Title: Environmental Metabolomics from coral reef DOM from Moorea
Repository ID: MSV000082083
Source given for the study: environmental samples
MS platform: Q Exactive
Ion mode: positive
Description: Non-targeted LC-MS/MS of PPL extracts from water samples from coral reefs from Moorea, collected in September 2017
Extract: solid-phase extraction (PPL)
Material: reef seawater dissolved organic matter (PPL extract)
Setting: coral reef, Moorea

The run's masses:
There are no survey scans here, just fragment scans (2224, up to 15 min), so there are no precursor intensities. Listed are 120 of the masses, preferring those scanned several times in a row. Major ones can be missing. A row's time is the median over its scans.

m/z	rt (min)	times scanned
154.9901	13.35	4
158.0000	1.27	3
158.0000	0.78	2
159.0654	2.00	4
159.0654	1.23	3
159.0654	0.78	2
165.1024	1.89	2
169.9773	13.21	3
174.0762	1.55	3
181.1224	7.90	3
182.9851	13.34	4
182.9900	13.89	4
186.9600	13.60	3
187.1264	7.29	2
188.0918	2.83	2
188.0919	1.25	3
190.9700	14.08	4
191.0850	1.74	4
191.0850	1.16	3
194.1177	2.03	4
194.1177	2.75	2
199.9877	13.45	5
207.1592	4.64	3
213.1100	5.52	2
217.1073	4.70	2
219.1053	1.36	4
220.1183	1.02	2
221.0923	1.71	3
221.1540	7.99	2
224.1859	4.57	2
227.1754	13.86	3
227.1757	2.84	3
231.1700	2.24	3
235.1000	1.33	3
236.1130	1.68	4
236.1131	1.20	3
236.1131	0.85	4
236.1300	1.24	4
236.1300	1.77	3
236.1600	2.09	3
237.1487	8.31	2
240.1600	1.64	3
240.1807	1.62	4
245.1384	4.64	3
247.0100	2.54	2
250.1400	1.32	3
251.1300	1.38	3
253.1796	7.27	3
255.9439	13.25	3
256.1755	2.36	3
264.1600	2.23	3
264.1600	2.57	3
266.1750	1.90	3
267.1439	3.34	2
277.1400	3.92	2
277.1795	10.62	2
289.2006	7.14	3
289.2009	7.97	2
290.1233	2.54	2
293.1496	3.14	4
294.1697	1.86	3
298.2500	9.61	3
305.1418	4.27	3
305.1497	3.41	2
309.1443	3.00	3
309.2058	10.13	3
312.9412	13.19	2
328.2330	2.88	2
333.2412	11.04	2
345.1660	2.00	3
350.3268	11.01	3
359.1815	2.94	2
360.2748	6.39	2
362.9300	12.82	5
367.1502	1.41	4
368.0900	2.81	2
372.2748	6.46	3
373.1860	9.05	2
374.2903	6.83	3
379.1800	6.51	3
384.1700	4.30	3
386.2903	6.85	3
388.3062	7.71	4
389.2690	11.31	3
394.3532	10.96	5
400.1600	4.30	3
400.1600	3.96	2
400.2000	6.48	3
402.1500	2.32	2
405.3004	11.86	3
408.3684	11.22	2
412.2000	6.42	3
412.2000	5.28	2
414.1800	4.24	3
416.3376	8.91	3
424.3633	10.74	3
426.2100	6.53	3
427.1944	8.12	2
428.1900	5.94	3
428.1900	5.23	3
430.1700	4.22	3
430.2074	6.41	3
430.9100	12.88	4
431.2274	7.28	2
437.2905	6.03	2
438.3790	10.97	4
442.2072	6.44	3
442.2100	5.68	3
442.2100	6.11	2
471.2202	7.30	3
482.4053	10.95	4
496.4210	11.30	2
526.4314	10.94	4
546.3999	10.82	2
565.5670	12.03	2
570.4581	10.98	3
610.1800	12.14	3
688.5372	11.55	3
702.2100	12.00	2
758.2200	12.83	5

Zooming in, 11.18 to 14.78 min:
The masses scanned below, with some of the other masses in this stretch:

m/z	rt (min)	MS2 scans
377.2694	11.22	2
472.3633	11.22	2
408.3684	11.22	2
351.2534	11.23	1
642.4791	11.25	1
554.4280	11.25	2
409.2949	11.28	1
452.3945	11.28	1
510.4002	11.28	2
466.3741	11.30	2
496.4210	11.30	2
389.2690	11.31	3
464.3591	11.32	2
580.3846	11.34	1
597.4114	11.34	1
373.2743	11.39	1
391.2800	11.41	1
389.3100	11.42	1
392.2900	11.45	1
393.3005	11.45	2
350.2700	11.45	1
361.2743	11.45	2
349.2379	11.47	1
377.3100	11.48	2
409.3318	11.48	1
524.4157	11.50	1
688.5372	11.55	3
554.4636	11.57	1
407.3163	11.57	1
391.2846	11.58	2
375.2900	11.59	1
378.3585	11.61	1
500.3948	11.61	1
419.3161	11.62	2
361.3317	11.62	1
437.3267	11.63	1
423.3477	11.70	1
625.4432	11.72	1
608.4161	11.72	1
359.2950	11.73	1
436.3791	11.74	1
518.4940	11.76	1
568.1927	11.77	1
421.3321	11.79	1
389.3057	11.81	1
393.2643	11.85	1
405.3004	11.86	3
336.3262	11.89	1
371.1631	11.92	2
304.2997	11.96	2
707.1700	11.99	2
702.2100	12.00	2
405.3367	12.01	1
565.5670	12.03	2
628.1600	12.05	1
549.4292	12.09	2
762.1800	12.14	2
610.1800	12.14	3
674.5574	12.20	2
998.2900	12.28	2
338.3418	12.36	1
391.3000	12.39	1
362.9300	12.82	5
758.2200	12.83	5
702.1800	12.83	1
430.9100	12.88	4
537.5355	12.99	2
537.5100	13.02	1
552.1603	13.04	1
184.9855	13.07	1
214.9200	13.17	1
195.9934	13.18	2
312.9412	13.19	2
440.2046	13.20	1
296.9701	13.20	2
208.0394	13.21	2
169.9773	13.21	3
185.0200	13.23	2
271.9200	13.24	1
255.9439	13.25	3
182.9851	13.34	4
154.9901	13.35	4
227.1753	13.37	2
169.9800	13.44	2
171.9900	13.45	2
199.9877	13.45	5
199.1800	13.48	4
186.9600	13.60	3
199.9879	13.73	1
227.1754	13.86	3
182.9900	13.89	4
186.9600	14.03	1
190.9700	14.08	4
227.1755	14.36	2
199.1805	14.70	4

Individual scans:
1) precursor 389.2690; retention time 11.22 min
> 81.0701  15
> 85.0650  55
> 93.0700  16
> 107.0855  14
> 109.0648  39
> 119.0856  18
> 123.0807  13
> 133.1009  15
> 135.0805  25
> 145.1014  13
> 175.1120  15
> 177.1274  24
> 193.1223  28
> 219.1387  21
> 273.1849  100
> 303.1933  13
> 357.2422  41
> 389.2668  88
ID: Ion formula C24H37O4+; adduct and structure open.
Assigned peaks:
  m/z 389.2668 precursor
  m/z 357.2422 C23H33O3+ (CH4O lost)
  m/z 273.1849 C18H25O2+
  m/z 219.1387 C14H19O2+
  m/z 193.1223 C12H17O2+
  m/z 177.1274 C12H17O+
  m/z 175.1120 C12H15O+
  m/z 145.1014 C11H13+
  m/z 135.0805 C9H11O+
  m/z 133.1009 C10H13+
  m/z 123.0807 C8H11O+
  m/z 119.0856 C9H11+
  m/z 109.0648 C7H9O+
  m/z 107.0855 C8H11+
  m/z 93.0700 C7H9+
  m/z 85.0650 C5H9O+
  m/z 81.0701 C6H9+

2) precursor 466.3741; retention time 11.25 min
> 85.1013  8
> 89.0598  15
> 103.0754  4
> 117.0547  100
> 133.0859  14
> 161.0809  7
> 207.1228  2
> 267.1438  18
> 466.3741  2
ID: Tentatively CCCCCCCCCCCCCOCCOCCOCCOCCOCC(=O)OC or a related isomer (C24H48O7, [M+NH4]+).
Assigned peaks:
  m/z 466.3741 precursor
  m/z 267.1438 C11H23O7+
  m/z 161.0809 C7H13O4+
  m/z 117.0547 C5H9O3+
  m/z 85.1013 C6H13+

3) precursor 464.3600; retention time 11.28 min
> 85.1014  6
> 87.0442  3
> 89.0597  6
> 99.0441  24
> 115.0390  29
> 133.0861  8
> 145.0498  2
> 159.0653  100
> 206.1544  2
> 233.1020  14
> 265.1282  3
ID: Ion C24H50NO7+, likely [M+NH4]+ of C24H46O7; structure open.
Assigned peaks:
  m/z 233.1020 C10H17O6+
  m/z 159.0653 C7H11O4+
  m/z 115.0390 C5H7O3+
  m/z 99.0441 C5H7O2+
  m/z 85.1014 C6H13+

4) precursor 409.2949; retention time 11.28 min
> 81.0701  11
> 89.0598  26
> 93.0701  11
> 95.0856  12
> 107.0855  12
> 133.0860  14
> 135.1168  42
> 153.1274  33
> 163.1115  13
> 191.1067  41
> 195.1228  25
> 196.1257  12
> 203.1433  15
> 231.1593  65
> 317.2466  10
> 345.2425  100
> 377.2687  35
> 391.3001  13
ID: Ion C24H41O5+, likely [M+H]+ of C24H40O5; structure open.
Assigned peaks:
  m/z 377.2687 C23H37O4+ (CH4O lost)
  m/z 345.2425 C22H33O3+
  m/z 317.2466 C21H33O2+ (C3H8O3 lost)
  m/z 231.1593 C12H23O4+
  m/z 203.1433 C14H19O+
  m/z 195.1228 C8H19O5+
  m/z 191.1067 C12H15O2+
  m/z 163.1115 C11H15O+
  m/z 153.1274 C10H17O+
  m/z 135.1168 C10H15+
  m/z 107.0855 C8H11+
  m/z 95.0856 C7H11+
  m/z 93.0701 C7H9+
  m/z 81.0701 C6H9+

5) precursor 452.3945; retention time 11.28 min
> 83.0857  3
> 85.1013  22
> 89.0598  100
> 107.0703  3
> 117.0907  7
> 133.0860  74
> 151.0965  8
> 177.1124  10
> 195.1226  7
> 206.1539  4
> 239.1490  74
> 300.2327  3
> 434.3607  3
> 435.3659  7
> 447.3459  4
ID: Likely CCCCCCCCCCCCCCOCCOCCOCCOCCOCCO or a close isomer (C24H50O6, [M+NH4]+). Class: Organooxygen compounds.
Assigned peaks:
  m/z 239.1490 C10H23O6+
  m/z 206.1539 C13H20NO+
  m/z 195.1226 C8H19O5+
  m/z 151.0965 C6H15O4+
  m/z 117.0907 C6H13O2+
  m/z 85.1013 C6H13+

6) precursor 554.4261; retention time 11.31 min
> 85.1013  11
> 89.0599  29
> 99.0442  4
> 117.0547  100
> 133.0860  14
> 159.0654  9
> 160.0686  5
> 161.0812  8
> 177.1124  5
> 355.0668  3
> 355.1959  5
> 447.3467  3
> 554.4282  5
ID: Tentatively CCCCCCCCCCCCCOCCOCCOCCOCCOCCOCCOCC(=O)OC or a related isomer (C28H56O9, [M+NH4]+). Class: Carboxylic acids and derivatives.
Assigned peaks:
  m/z 554.4282 precursor
  m/z 355.1959 C15H31O9+
  m/z 177.1124 C8H17O4+
  m/z 161.0812 C7H13O4+
  m/z 159.0654 C7H11O4+
  m/z 133.0860 C6H13O3+
  m/z 117.0547 C5H9O3+
  m/z 89.0599 C4H9O2+
  m/z 85.1013 C6H13+

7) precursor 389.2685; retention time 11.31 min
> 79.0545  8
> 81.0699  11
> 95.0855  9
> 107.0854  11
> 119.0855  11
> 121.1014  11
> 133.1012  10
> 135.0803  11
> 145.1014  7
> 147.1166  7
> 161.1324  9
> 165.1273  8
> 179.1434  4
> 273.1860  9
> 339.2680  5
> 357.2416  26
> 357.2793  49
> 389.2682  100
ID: Ion formula C24H37O4+; adduct and structure open. This scan alone may not settle the call.
Assigned peaks:
  m/z 389.2682 precursor
  m/z 357.2416 C23H33O3+ (CH4O lost)
  m/z 273.1860 C18H25O2+
  m/z 179.1434 C12H19O+
  m/z 165.1273 C11H17O+
  m/z 161.1324 C12H17+
  m/z 147.1166 C11H15+
  m/z 145.1014 C11H13+
  m/z 135.0803 C9H11O+
  m/z 133.1012 C10H13+
  m/z 121.1014 C9H13+
  m/z 119.0855 C9H11+
  m/z 107.0854 C8H11+
  m/z 95.0855 C7H11+
  m/z 81.0699 C6H9+
  m/z 79.0545 C6H7+

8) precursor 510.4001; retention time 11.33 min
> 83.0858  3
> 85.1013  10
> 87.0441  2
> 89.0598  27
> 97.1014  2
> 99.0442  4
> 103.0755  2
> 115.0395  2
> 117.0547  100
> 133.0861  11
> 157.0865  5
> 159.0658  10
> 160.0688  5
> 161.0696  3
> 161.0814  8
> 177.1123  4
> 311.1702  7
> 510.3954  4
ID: Tentatively CCCCCCCCCCCCCOCCOCCOCCOCCOCCOCC(=O)OC or a related isomer (C26H52O8, [M+NH4]+). Class: Carboxylic acids and derivatives.
Assigned peaks:
  m/z 510.3954 precursor
  m/z 311.1702 C13H27O8+
  m/z 161.0814 C7H13O4+
  m/z 159.0658 C7H11O4+
  m/z 157.0865 C8H13O3+
  m/z 133.0861 C6H13O3+
  m/z 117.0547 C5H9O3+
  m/z 99.0442 C5H7O2+
  m/z 89.0598 C4H9O2+
  m/z 85.1013 C6H13+

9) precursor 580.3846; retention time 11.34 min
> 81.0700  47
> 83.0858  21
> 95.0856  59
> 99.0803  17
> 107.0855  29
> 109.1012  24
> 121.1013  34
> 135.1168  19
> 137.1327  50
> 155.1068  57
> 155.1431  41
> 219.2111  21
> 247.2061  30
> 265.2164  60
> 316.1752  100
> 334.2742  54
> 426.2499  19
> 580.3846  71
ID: Ion formula C32H54NO8+; adduct and structure open.
Assigned peaks:
  m/z 580.3846 precursor
  m/z 426.2499 C22H36NO7+
  m/z 334.2742 C21H36NO2+
  m/z 316.1752 C15H26NO6+
  m/z 265.2164 C17H29O2+
  m/z 247.2061 C17H27O+
  m/z 219.2111 C16H27+
  m/z 155.1431 C10H19O+
  m/z 155.1068 C9H15O2+
  m/z 137.1327 C10H17+
  m/z 135.1168 C10H15+
  m/z 121.1013 C9H13+
  m/z 109.1012 C8H13+
  m/z 107.0855 C8H11+
  m/z 99.0803 C6H11O+
  m/z 95.0856 C7H11+
  m/z 83.0858 C6H11+
  m/z 81.0700 C6H9+

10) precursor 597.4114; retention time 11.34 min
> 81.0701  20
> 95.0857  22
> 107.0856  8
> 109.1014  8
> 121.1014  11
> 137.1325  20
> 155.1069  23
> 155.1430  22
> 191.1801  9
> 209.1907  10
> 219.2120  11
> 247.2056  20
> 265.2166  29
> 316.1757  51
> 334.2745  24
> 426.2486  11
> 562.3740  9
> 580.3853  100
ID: Ion C32H57N2O8+, likely [M+NH4]+ of C32H53NO8; structure open.
Assigned peaks:
  m/z 580.3853 C32H54NO8+ (NH3 lost)
  m/z 562.3740 C32H52NO7+ (H2O + NH3 lost)
  m/z 426.2486 C22H36NO7+
  m/z 334.2745 C21H36NO2+
  m/z 316.1757 C15H26NO6+
  m/z 265.2166 C17H29O2+
  m/z 247.2056 C17H27O+
  m/z 209.1907 C14H25O+
  m/z 191.1801 C14H23+
  m/z 155.1430 C10H19O+
  m/z 155.1069 C9H15O2+
  m/z 137.1325 C10H17+
  m/z 121.1014 C9H13+
  m/z 109.1014 C8H13+
  m/z 107.0856 C8H11+
  m/z 95.0857 C7H11+
  m/z 81.0701 C6H9+

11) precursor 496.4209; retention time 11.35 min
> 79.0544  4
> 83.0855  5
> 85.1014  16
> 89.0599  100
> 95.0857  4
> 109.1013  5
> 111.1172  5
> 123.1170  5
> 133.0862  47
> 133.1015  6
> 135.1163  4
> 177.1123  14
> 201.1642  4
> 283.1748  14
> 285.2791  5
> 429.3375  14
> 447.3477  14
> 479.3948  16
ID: Tentatively 3,6,9,12,15,18-Hexaoxadotriacontan-1-ol, CCCCCCCCCCCCCCOCCOCCOCCOCCOCCOCCO or a related isomer (C26H54O7, [M+NH4]+).
Assigned peaks:
  m/z 479.3948 C26H55O7+ (NH3 lost)
  m/z 283.1748 C12H27O7+
  m/z 135.1163 C10H15+
  m/z 133.1015 C10H13+
  m/z 123.1170 C9H15+
  m/z 111.1172 C8H15+
  m/z 109.1013 C8H13+
  m/z 95.0857 C7H11+
  m/z 85.1014 C6H13+
  m/z 83.0855 C6H11+

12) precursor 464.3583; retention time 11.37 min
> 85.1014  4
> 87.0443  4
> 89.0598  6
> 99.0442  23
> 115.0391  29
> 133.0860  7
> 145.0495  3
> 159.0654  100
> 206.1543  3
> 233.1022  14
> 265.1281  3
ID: Ion C24H50NO7+, likely [M+NH4]+ of C24H46O7; structure open.
Assigned peaks:
  m/z 233.1022 C10H17O6+
  m/z 159.0654 C7H11O4+
  m/z 115.0391 C5H7O3+
  m/z 99.0442 C5H7O2+
  m/z 85.1014 C6H13+

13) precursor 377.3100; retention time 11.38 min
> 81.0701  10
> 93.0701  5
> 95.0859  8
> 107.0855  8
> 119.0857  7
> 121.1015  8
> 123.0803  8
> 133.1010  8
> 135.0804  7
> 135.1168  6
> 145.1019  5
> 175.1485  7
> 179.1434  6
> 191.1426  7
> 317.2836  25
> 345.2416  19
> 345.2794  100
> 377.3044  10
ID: Low-mass fragments fit 135.1168 C10H15+, 135.0804 C9H11O+, 133.1010 C10H13+, 123.0803 C8H11O+, 121.1015 C9H13+, 119.0857 C9H11+, 107.0855 C8H11+, 95.0859 C7H11+, 81.0701 C6H9+. No confident formula. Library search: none.

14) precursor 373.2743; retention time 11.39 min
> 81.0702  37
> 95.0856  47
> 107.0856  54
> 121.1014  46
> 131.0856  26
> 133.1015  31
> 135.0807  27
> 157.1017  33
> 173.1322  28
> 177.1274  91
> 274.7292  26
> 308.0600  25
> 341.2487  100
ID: Tentative composition C24H37O3+. Class: Steroids and steroid derivatives.
Assigned peaks:
  m/z 341.2487 C23H33O2+ (CH4O lost)
  m/z 177.1274 C12H17O+
  m/z 173.1322 C13H17+
  m/z 157.1017 C12H13+
  m/z 135.0807 C9H11O+
  m/z 133.1015 C10H13+
  m/z 131.0856 C10H11+
  m/z 121.1014 C9H13+
  m/z 107.0856 C8H11+
  m/z 95.0856 C7H11+
  m/z 81.0702 C6H9+

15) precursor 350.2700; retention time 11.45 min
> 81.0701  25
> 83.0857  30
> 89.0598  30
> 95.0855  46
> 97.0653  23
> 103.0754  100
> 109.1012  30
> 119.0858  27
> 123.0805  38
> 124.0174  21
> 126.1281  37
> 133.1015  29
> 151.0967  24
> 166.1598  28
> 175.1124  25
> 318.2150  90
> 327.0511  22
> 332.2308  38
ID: Low-mass fragments fit 133.1015 C10H13+, 126.1281 C8H16N+, 123.0805 C8H11O+, 119.0858 C9H11+, 109.1012 C8H13+, 103.0754 C5H11O2+, 97.0653 C6H9O+, 95.0855 C7H11+, 89.0598 C4H9O2+, 83.0857 C6H11+, 81.0701 C6H9+. No confident formula. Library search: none.

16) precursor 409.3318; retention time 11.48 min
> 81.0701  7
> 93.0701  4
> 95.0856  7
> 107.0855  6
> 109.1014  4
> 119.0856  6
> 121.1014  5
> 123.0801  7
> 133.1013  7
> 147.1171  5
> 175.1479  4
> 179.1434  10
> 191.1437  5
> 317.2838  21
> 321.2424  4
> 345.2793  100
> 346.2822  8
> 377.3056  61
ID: Ion C25H45O4+, likely [M+H]+ of C25H44O4; structure open.
Assigned peaks:
  m/z 377.3056 C24H41O3+ (CH4O lost)
  m/z 345.2793 C23H37O2+
  m/z 321.2424 C20H33O3+ (C5H12O lost)
  m/z 317.2838 C22H37O+ (C3H8O3 lost)
  m/z 191.1437 C13H19O+
  m/z 179.1434 C12H19O+
  m/z 175.1479 C13H19+
  m/z 147.1171 C11H15+
  m/z 133.1013 C10H13+
  m/z 123.0801 C8H11O+
  m/z 121.1014 C9H13+
  m/z 119.0856 C9H11+
  m/z 109.1014 C8H13+
  m/z 107.0855 C8H11+
  m/z 95.0856 C7H11+
  m/z 81.0701 C6H9+

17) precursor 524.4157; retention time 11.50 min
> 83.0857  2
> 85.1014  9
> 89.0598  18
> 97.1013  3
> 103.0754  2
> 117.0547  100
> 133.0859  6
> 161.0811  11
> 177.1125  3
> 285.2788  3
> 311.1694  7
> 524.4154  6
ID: Ion C27H58NO8+, likely [M+NH4]+ of C27H54O8; structure open.
Structure candidates for C27H54O8 [M+NH4]+, most likely first:
  CCCCCCCCCCCCCCOCCOCCOCCOCCOCCOCC(=O)OC (in silico) 21%
  not listed 79%
Assigned peaks:
  m/z 524.4154 precursor
  m/z 311.1694 C13H27O8+
  m/z 161.0811 C7H13O4+
  m/z 117.0547 C5H9O3+
  m/z 85.1014 C6H13+

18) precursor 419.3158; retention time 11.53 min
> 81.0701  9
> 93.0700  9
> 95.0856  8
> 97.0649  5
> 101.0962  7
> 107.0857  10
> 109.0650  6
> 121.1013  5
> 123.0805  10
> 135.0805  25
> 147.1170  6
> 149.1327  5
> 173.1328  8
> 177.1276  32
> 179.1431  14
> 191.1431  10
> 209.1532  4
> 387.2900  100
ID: Ion formula C26H43O4+; adduct and structure open.
Assigned peaks:
  m/z 387.2900 C25H39O3+ (CH4O lost)
  m/z 209.1532 C13H21O2+
  m/z 191.1431 C13H19O+
  m/z 179.1431 C12H19O+
  m/z 177.1276 C12H17O+
  m/z 173.1328 C13H17+
  m/z 149.1327 C11H17+
  m/z 147.1170 C11H15+
  m/z 135.0805 C9H11O+
  m/z 123.0805 C8H11O+
  m/z 121.1013 C9H13+
  m/z 109.0650 C7H9O+
  m/z 107.0857 C8H11+
  m/z 101.0962 C6H13O+
  m/z 97.0649 C6H9O+
  m/z 95.0856 C7H11+
  m/z 93.0700 C7H9+
  m/z 81.0701 C6H9+

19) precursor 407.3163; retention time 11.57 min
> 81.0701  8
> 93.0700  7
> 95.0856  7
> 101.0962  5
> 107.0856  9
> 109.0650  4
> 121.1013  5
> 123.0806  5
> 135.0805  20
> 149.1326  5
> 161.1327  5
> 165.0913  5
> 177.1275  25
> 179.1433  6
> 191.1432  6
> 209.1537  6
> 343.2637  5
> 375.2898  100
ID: Ion formula C25H43O4+; adduct and structure open.
Assigned peaks:
  m/z 375.2898 C24H39O3+ (CH4O lost)
  m/z 343.2637 C23H35O2+
  m/z 209.1537 C13H21O2+
  m/z 191.1432 C13H19O+
  m/z 179.1433 C12H19O+
  m/z 177.1275 C12H17O+
  m/z 165.0913 C10H13O2+
  m/z 161.1327 C12H17+
  m/z 149.1326 C11H17+
  m/z 135.0805 C9H11O+
  m/z 123.0806 C8H11O+
  m/z 121.1013 C9H13+
  m/z 109.0650 C7H9O+
  m/z 107.0856 C8H11+
  m/z 101.0962 C6H13O+
  m/z 95.0856 C7H11+
  m/z 93.0700 C7H9+
  m/z 81.0701 C6H9+

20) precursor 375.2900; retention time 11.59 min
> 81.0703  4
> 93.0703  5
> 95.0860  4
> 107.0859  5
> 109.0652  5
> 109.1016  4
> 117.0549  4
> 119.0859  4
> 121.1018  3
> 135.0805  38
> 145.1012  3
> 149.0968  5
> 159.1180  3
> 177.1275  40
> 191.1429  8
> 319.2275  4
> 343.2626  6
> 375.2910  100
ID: Ion formula C24H39O3+; adduct and structure open. Class: Fatty Acyls.
Assigned peaks:
  m/z 375.2910 precursor
  m/z 343.2626 C23H35O2+ (CH4O lost)
  m/z 319.2275 C20H31O3+ (C4H8 lost)
  m/z 191.1429 C13H19O+
  m/z 177.1275 C12H17O+
  m/z 149.0968 C10H13O+
  m/z 145.1012 C11H13+
  m/z 135.0805 C9H11O+
  m/z 121.1018 C9H13+
  m/z 119.0859 C9H11+
  m/z 117.0549 C5H9O3+
  m/z 109.1016 C8H13+
  m/z 109.0652 C7H9O+
  m/z 107.0859 C8H11+
  m/z 95.0860 C7H11+
  m/z 93.0703 C7H9+
  m/z 81.0703 C6H9+

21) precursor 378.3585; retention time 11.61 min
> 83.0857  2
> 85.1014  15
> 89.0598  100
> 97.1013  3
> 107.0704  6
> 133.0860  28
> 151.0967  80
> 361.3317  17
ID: Tentatively 2-[2-(2-pentadecoxyethoxy)ethoxy]ethanol, CCCCCCCCCCCCCCCOCCOCCOCCO or a related isomer (C21H44O4, [M+NH4]+). Class: Organooxygen compounds.
Assigned peaks:
  m/z 361.3317 C21H45O4+ (NH3 lost)
  m/z 151.0967 C6H15O4+
  m/z 107.0704 C4H11O3+
  m/z 85.1014 C6H13+

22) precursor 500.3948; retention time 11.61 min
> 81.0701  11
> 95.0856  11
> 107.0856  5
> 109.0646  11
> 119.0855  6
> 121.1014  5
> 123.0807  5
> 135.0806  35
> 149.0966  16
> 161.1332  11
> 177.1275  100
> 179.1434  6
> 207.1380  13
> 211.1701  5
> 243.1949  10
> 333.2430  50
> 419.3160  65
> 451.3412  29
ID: Ion C28H54NO6+, likely [M+NH4]+ of C28H50O6; structure open.
Assigned peaks:
  m/z 451.3412 C27H47O5+
  m/z 419.3160 C26H43O4+
  m/z 243.1949 C14H27O3+
  m/z 211.1701 C13H23O2+
  m/z 207.1380 C13H19O2+
  m/z 179.1434 C12H19O+
  m/z 177.1275 C12H17O+
  m/z 161.1332 C12H17+
  m/z 149.0966 C10H13O+
  m/z 135.0806 C9H11O+
  m/z 123.0807 C8H11O+
  m/z 121.1014 C9H13+
  m/z 119.0855 C9H11+
  m/z 109.0646 C7H9O+
  m/z 107.0856 C8H11+
  m/z 95.0856 C7H11+
  m/z 81.0701 C6H9+

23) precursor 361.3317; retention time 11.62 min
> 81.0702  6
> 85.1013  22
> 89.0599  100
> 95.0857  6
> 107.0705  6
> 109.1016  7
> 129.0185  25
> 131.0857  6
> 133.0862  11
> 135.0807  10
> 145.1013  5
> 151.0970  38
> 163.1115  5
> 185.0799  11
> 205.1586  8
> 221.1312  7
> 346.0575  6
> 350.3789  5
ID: Comes out with scan 21, and together they fit one molecule, C21H44O4, as [M+NH4]+ there and [M+H]+ here. The ion is then C21H45O4+.
Structure candidates for C21H44O4 [M+H]+, most likely first:
  2-[2-(2-pentadecoxyethoxy)ethoxy]ethanol, CCCCCCCCCCCCCCCOCCOCCOCCO 47%
  not listed 53%
Assigned peaks:
  m/z 151.0970 C6H15O4+
  m/z 109.1016 C8H13+
  m/z 107.0705 C4H11O3+
  m/z 95.0857 C7H11+
  m/z 85.1013 C6H13+
  m/z 81.0702 C6H9+

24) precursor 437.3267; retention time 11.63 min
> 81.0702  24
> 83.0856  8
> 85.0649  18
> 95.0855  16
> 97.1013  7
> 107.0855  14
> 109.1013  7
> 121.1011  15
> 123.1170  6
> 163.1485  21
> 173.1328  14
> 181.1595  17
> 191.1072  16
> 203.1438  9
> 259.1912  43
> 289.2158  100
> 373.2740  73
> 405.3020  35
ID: Ion C26H45O5+, likely [M+H]+ of C26H44O5; structure open.
Assigned peaks:
  m/z 373.2740 C24H37O3+
  m/z 289.2158 C19H29O2+
  m/z 259.1912 C14H27O4+
  m/z 203.1438 C14H19O+
  m/z 191.1072 C12H15O2+
  m/z 181.1595 C12H21O+
  m/z 173.1328 C13H17+
  m/z 163.1485 C12H19+
  m/z 123.1170 C9H15+
  m/z 121.1011 C9H13+
  m/z 109.1013 C8H13+
  m/z 107.0855 C8H11+
  m/z 97.1013 C7H13+
  m/z 95.0855 C7H11+
  m/z 85.0649 C5H9O+
  m/z 83.0856 C6H11+
  m/z 81.0702 C6H9+

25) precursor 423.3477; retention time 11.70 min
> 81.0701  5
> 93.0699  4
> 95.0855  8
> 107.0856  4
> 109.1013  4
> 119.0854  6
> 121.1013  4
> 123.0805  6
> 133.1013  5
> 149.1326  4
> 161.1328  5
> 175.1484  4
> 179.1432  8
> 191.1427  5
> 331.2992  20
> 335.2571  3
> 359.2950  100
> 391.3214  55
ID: Ion formula C26H47O4+; adduct and structure open.
Assigned peaks:
  m/z 391.3214 C25H43O3+ (CH4O lost)
  m/z 359.2950 C24H39O2+
  m/z 331.2992 C23H39O+ (C3H8O3 lost)
  m/z 191.1427 C13H19O+
  m/z 179.1432 C12H19O+
  m/z 161.1328 C12H17+
  m/z 133.1013 C10H13+
  m/z 123.0805 C8H11O+
  m/z 121.1013 C9H13+
  m/z 119.0854 C9H11+
  m/z 107.0856 C8H11+
  m/z 95.0855 C7H11+
  m/z 81.0701 C6H9+

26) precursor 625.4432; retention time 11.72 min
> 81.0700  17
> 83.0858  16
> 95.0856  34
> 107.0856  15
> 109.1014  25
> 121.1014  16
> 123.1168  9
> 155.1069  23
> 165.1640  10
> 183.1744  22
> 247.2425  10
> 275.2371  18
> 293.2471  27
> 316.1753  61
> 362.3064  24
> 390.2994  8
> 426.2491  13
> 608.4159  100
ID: Ion C34H61N2O8+, likely [M+NH4]+ of C34H57NO8; structure open.
Assigned peaks:
  m/z 608.4159 C34H58NO8+ (NH3 lost)
  m/z 426.2491 C22H36NO7+
  m/z 390.2994 C24H40NO3+
  m/z 362.3064 C23H40NO2+
  m/z 316.1753 C15H26NO6+
  m/z 293.2471 C19H33O2+
  m/z 275.2371 C19H31O+
  m/z 247.2425 C18H31+
  m/z 183.1744 C12H23O+
  m/z 165.1640 C12H21+
  m/z 155.1069 C9H15O2+
  m/z 123.1168 C9H15+
  m/z 121.1014 C9H13+
  m/z 109.1014 C8H13+
  m/z 107.0856 C8H11+
  m/z 95.0856 C7H11+
  m/z 83.0858 C6H11+
  m/z 81.0700 C6H9+

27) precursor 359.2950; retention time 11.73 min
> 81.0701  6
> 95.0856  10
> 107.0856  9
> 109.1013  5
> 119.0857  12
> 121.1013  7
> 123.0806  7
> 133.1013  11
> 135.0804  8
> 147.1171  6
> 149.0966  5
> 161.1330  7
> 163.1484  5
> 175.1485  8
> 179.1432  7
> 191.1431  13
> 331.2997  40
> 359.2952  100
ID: Ion formula C24H39O2+; adduct and structure open.
Assigned peaks:
  m/z 359.2952 precursor
  m/z 331.2997 C23H39O+ (CO lost)
  m/z 191.1431 C13H19O+
  m/z 179.1432 C12H19O+
  m/z 175.1485 C13H19+
  m/z 163.1484 C12H19+
  m/z 161.1330 C12H17+
  m/z 149.0966 C10H13O+
  m/z 147.1171 C11H15+
  m/z 135.0804 C9H11O+
  m/z 133.1013 C10H13+
  m/z 123.0806 C8H11O+
  m/z 121.1013 C9H13+
  m/z 119.0857 C9H11+
  m/z 109.1013 C8H13+
  m/z 107.0856 C8H11+
  m/z 95.0856 C7H11+
  m/z 81.0701 C6H9+

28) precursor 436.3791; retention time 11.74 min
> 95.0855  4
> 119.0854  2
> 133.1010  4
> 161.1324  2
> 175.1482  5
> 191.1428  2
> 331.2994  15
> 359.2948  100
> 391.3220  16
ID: Tentative composition C27H50NO3+.
Assigned peaks:
  m/z 391.3220 C25H43O3+ (C2H7N lost)
  m/z 359.2948 C24H39O2+
  m/z 331.2994 C23H39O+
  m/z 175.1482 C13H19+
  m/z 95.0855 C7H11+

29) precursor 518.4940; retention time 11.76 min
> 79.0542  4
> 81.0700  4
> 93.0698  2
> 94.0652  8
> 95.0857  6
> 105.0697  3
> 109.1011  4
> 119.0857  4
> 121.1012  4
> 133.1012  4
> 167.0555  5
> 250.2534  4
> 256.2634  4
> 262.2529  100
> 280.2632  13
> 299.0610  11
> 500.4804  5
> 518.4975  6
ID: Ion C34H64NO2+, likely [M+H-H2O]+ of C34H65NO3; structure open. Class: Fatty Acyls.
Assigned peaks:
  m/z 518.4975 precursor
  m/z 280.2632 C18H34NO+
  m/z 262.2529 C18H32N+
  m/z 250.2534 C17H32N+
  m/z 121.1012 C9H13+
  m/z 119.0857 C9H11+
  m/z 95.0857 C7H11+
  m/z 94.0652 C6H8N+
  m/z 81.0700 C6H9+

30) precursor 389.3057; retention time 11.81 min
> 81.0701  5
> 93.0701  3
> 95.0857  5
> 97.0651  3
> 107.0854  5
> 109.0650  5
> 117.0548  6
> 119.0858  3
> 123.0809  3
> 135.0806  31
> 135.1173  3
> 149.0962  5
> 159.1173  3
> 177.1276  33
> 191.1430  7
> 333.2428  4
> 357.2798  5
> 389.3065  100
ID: Ion formula C25H41O3+; adduct and structure open.
Assigned peaks:
  m/z 389.3065 precursor
  m/z 357.2798 C24H37O2+ (CH4O lost)
  m/z 333.2428 C21H33O3+ (C4H8 lost)
  m/z 191.1430 C13H19O+
  m/z 177.1276 C12H17O+
  m/z 159.1173 C12H15+
  m/z 149.0962 C10H13O+
  m/z 135.1173 C10H15+
  m/z 135.0806 C9H11O+
  m/z 123.0809 C8H11O+
  m/z 119.0858 C9H11+
  m/z 117.0548 C5H9O3+
  m/z 109.0650 C7H9O+
  m/z 107.0854 C8H11+
  m/z 97.0651 C6H9O+
  m/z 95.0857 C7H11+
  m/z 93.0701 C7H9+
  m/z 81.0701 C6H9+

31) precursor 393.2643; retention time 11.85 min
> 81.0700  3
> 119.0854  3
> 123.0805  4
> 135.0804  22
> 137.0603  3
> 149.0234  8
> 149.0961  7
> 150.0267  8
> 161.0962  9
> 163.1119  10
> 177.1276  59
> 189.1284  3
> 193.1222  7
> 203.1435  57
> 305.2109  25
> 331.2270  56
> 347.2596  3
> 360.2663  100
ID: Tentative composition C23H37O5+.
Assigned peaks:
  m/z 331.2270 C21H31O3+ (C2H6O2 lost)
  m/z 305.2109 C19H29O3+ (C4H8O2 lost)
  m/z 203.1435 C14H19O+
  m/z 193.1222 C12H17O2+
  m/z 177.1276 C12H17O+
  m/z 163.1119 C11H15O+
  m/z 161.0962 C11H13O+
  m/z 149.0961 C10H13O+
  m/z 149.0234 C8H5O3+
  m/z 135.0804 C9H11O+

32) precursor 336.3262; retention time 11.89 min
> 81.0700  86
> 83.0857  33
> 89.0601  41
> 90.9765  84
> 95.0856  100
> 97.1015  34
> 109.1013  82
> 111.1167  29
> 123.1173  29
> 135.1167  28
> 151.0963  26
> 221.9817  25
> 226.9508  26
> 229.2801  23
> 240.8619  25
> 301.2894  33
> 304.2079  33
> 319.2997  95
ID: Ion formula C22H42NO+; adduct and structure open.
Assigned peaks:
  m/z 319.2997 C22H39O+ (NH3 lost)
  m/z 301.2894 C22H37+ (H2O + NH3 lost)
  m/z 135.1167 C10H15+
  m/z 123.1173 C9H15+
  m/z 111.1167 C8H15+
  m/z 109.1013 C8H13+
  m/z 97.1015 C7H13+
  m/z 95.0856 C7H11+
  m/z 83.0857 C6H11+
  m/z 81.0700 C6H9+

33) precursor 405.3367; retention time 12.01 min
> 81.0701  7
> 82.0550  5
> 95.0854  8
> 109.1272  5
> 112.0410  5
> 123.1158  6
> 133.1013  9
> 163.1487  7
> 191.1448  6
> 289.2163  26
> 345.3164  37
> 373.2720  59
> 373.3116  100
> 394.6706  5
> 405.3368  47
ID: Tentative composition C26H45O3+.
Structure candidates for C26H44O3 [M+H]+, most likely first:
  CCC1CCCCC1(C)C1CCC2(C)C(CCCC(=O)OC)CCC2C1C(C)=O 11%
  COCCCCC1CCC2C3CCC4CC5(CCC4(C)C3CCC12C)OCCO5 6%
  CCC1CCC2(C)C(C(C)CCC(=O)OC)CCC2C1CCC1CCCC(=O)C1 6%
  COCOC(=O)CCC(C)C1CCC2C3CCC4CCCCC4(C)C3CCC12C 6%
  not listed 71%
Assigned peaks:
  m/z 405.3368 precursor
  m/z 373.3116 C25H41O2+ (CH4O lost)
  m/z 345.3164 C24H41O+ (C2H4O2 lost)
  m/z 289.2163 C19H29O2+
  m/z 163.1487 C12H19+
  m/z 133.1013 C10H13+
  m/z 95.0854 C7H11+
  m/z 81.0701 C6H9+

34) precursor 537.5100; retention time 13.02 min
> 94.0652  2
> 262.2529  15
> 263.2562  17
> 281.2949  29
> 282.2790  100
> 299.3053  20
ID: Ranked ion formulas (unconfirmed): C32H65N4O2+, score 0.20. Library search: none.

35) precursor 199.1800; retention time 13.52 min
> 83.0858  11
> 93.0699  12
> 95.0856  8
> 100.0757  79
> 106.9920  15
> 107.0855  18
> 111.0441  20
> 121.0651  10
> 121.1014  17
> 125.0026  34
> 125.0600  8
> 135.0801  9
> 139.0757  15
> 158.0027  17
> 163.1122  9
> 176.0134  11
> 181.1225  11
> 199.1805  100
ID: Tentative composition C11H23N2O+. This scan alone may not settle the call.

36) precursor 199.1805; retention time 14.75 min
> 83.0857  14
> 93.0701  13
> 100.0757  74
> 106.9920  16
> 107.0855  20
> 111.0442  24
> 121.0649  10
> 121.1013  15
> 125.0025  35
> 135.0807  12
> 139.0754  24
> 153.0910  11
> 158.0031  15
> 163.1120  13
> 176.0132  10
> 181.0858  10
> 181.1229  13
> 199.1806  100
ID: Ion C11H23N2O+, likely [M+H]+ of C11H22N2O; structure open.

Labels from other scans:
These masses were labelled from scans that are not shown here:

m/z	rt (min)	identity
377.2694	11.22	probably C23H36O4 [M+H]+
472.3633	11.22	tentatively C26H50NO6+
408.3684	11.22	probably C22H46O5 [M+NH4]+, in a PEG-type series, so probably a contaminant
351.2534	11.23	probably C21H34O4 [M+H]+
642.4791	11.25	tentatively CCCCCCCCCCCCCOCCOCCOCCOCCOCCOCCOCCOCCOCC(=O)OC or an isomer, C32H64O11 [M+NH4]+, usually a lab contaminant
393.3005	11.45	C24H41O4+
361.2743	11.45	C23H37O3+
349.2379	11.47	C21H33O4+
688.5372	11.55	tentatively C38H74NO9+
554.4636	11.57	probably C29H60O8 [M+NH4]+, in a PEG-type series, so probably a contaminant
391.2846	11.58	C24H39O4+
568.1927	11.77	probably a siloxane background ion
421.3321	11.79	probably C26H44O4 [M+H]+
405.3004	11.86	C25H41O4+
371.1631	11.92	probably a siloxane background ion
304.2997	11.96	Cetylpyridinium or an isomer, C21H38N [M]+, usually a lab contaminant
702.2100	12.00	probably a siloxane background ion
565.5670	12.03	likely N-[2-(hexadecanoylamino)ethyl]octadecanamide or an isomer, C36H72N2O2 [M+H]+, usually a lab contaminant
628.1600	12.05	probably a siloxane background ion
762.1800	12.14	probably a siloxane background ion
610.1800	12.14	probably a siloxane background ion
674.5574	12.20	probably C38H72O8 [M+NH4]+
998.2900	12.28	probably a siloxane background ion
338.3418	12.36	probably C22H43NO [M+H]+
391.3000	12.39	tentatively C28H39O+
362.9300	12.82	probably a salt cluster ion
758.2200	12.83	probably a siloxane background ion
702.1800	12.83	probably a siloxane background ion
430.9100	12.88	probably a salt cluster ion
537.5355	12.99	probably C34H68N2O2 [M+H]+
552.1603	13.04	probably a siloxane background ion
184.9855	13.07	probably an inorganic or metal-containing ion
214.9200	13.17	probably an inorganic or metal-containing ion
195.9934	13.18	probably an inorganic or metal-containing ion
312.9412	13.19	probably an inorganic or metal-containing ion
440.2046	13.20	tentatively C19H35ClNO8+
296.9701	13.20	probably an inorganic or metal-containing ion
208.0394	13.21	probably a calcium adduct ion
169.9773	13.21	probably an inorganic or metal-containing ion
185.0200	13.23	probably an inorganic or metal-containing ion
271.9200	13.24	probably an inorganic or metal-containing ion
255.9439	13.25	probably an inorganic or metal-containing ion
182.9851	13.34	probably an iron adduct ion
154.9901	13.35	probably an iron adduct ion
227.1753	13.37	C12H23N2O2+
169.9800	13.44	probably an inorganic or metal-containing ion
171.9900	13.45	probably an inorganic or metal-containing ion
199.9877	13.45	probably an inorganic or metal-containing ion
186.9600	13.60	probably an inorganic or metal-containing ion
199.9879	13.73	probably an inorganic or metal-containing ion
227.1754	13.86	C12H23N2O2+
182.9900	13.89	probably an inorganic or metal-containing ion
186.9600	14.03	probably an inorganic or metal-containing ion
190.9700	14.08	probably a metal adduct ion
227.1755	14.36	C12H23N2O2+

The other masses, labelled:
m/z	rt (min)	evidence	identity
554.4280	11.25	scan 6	tentatively CCCCCCCCCCCCCOCCOCCOCCOCCOCCOCCOCC(=O)OC or an isomer, C28H56O9 [M+NH4]+, usually a lab contaminant
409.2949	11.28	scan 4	probably C24H40O5 [M+H]+
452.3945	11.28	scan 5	likely CCCCCCCCCCCCCCOCCOCCOCCOCCOCCO or an isomer, C24H50O6 [M+NH4]+, usually a lab contaminant
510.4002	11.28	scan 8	tentatively CCCCCCCCCCCCCOCCOCCOCCOCCOCCOCC(=O)OC or an isomer, C26H52O8 [M+NH4]+, usually a lab contaminant
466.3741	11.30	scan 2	tentatively CCCCCCCCCCCCCOCCOCCOCCOCCOCC(=O)OC or an isomer, C24H48O7 [M+NH4]+, usually a lab contaminant
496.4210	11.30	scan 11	tentatively 3,6,9,12,15,18-Hexaoxadotriacontan-1-ol or an isomer, C26H54O7 [M+NH4]+, usually a lab contaminant
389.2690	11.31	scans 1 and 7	C24H37O4+
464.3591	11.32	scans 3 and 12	probably C24H46O7 [M+NH4]+
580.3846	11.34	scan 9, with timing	probably [M+H]+ of the molecule that gives 597.4114 (C32H53NO8)
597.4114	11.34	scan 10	probably C32H53NO8 [M+NH4]+
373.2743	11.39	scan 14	tentatively C24H37O3+
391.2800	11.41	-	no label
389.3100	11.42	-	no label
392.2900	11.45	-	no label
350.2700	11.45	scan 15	no label
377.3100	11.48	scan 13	no label
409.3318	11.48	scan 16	probably C25H44O4 [M+H]+
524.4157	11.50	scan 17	probably C27H54O8 [M+NH4]+
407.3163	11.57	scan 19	C25H43O4+
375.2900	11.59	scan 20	C24H39O3+
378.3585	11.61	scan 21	tentatively 2-[2-(2-pentadecoxyethoxy)ethoxy]ethanol or an isomer, C21H44O4 [M+NH4]+, usually a lab contaminant
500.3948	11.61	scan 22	probably C28H50O6 [M+NH4]+
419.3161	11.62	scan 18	C26H43O4+
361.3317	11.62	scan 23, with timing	probably [M+H]+ of the molecule that gives 378.3585 (tentatively 2-[2-(2-pentadecoxyethoxy)ethoxy]ethanol or an isomer), usually a lab contaminant
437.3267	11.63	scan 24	probably C26H44O5 [M+H]+
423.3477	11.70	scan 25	C26H47O4+
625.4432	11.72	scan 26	probably C34H57NO8 [M+NH4]+
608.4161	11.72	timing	probably [M+H]+ of the molecule that gives 625.4432 (C34H57NO8)
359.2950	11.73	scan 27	C24H39O2+
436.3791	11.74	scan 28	tentatively C27H50NO3+
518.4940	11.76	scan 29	probably C34H65NO3 [M+H-H2O]+
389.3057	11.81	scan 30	C25H41O3+
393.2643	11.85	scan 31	tentatively C23H37O5+
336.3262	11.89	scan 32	C22H42NO+
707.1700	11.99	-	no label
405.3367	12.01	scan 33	tentatively C26H45O3+
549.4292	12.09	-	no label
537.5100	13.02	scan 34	no label
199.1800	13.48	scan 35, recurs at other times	tentatively C11H23N2O+ (perhaps background, or a peak's tail)
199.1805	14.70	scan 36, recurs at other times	probably C11H22N2O [M+H]+ (perhaps background, or a peak's tail)

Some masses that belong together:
- At 11.34 min, 2 masses probably come from one molecule, C32H53NO8: 597.4114 [M+NH4]+ and 580.3846 [M+H]+.
- At 11.61 min, 2 masses probably come from one molecule, tentatively 2-[2-(2-pentadecoxyethoxy)ethoxy]ethanol or an isomer (C21H44O4), usually a lab contaminant: 378.3585 [M+NH4]+ and 361.3317 [M+H]+.
- At 11.72 min, 2 masses probably come from one molecule, C34H57NO8: 625.4432 [M+NH4]+ and 608.4161 [M+H]+.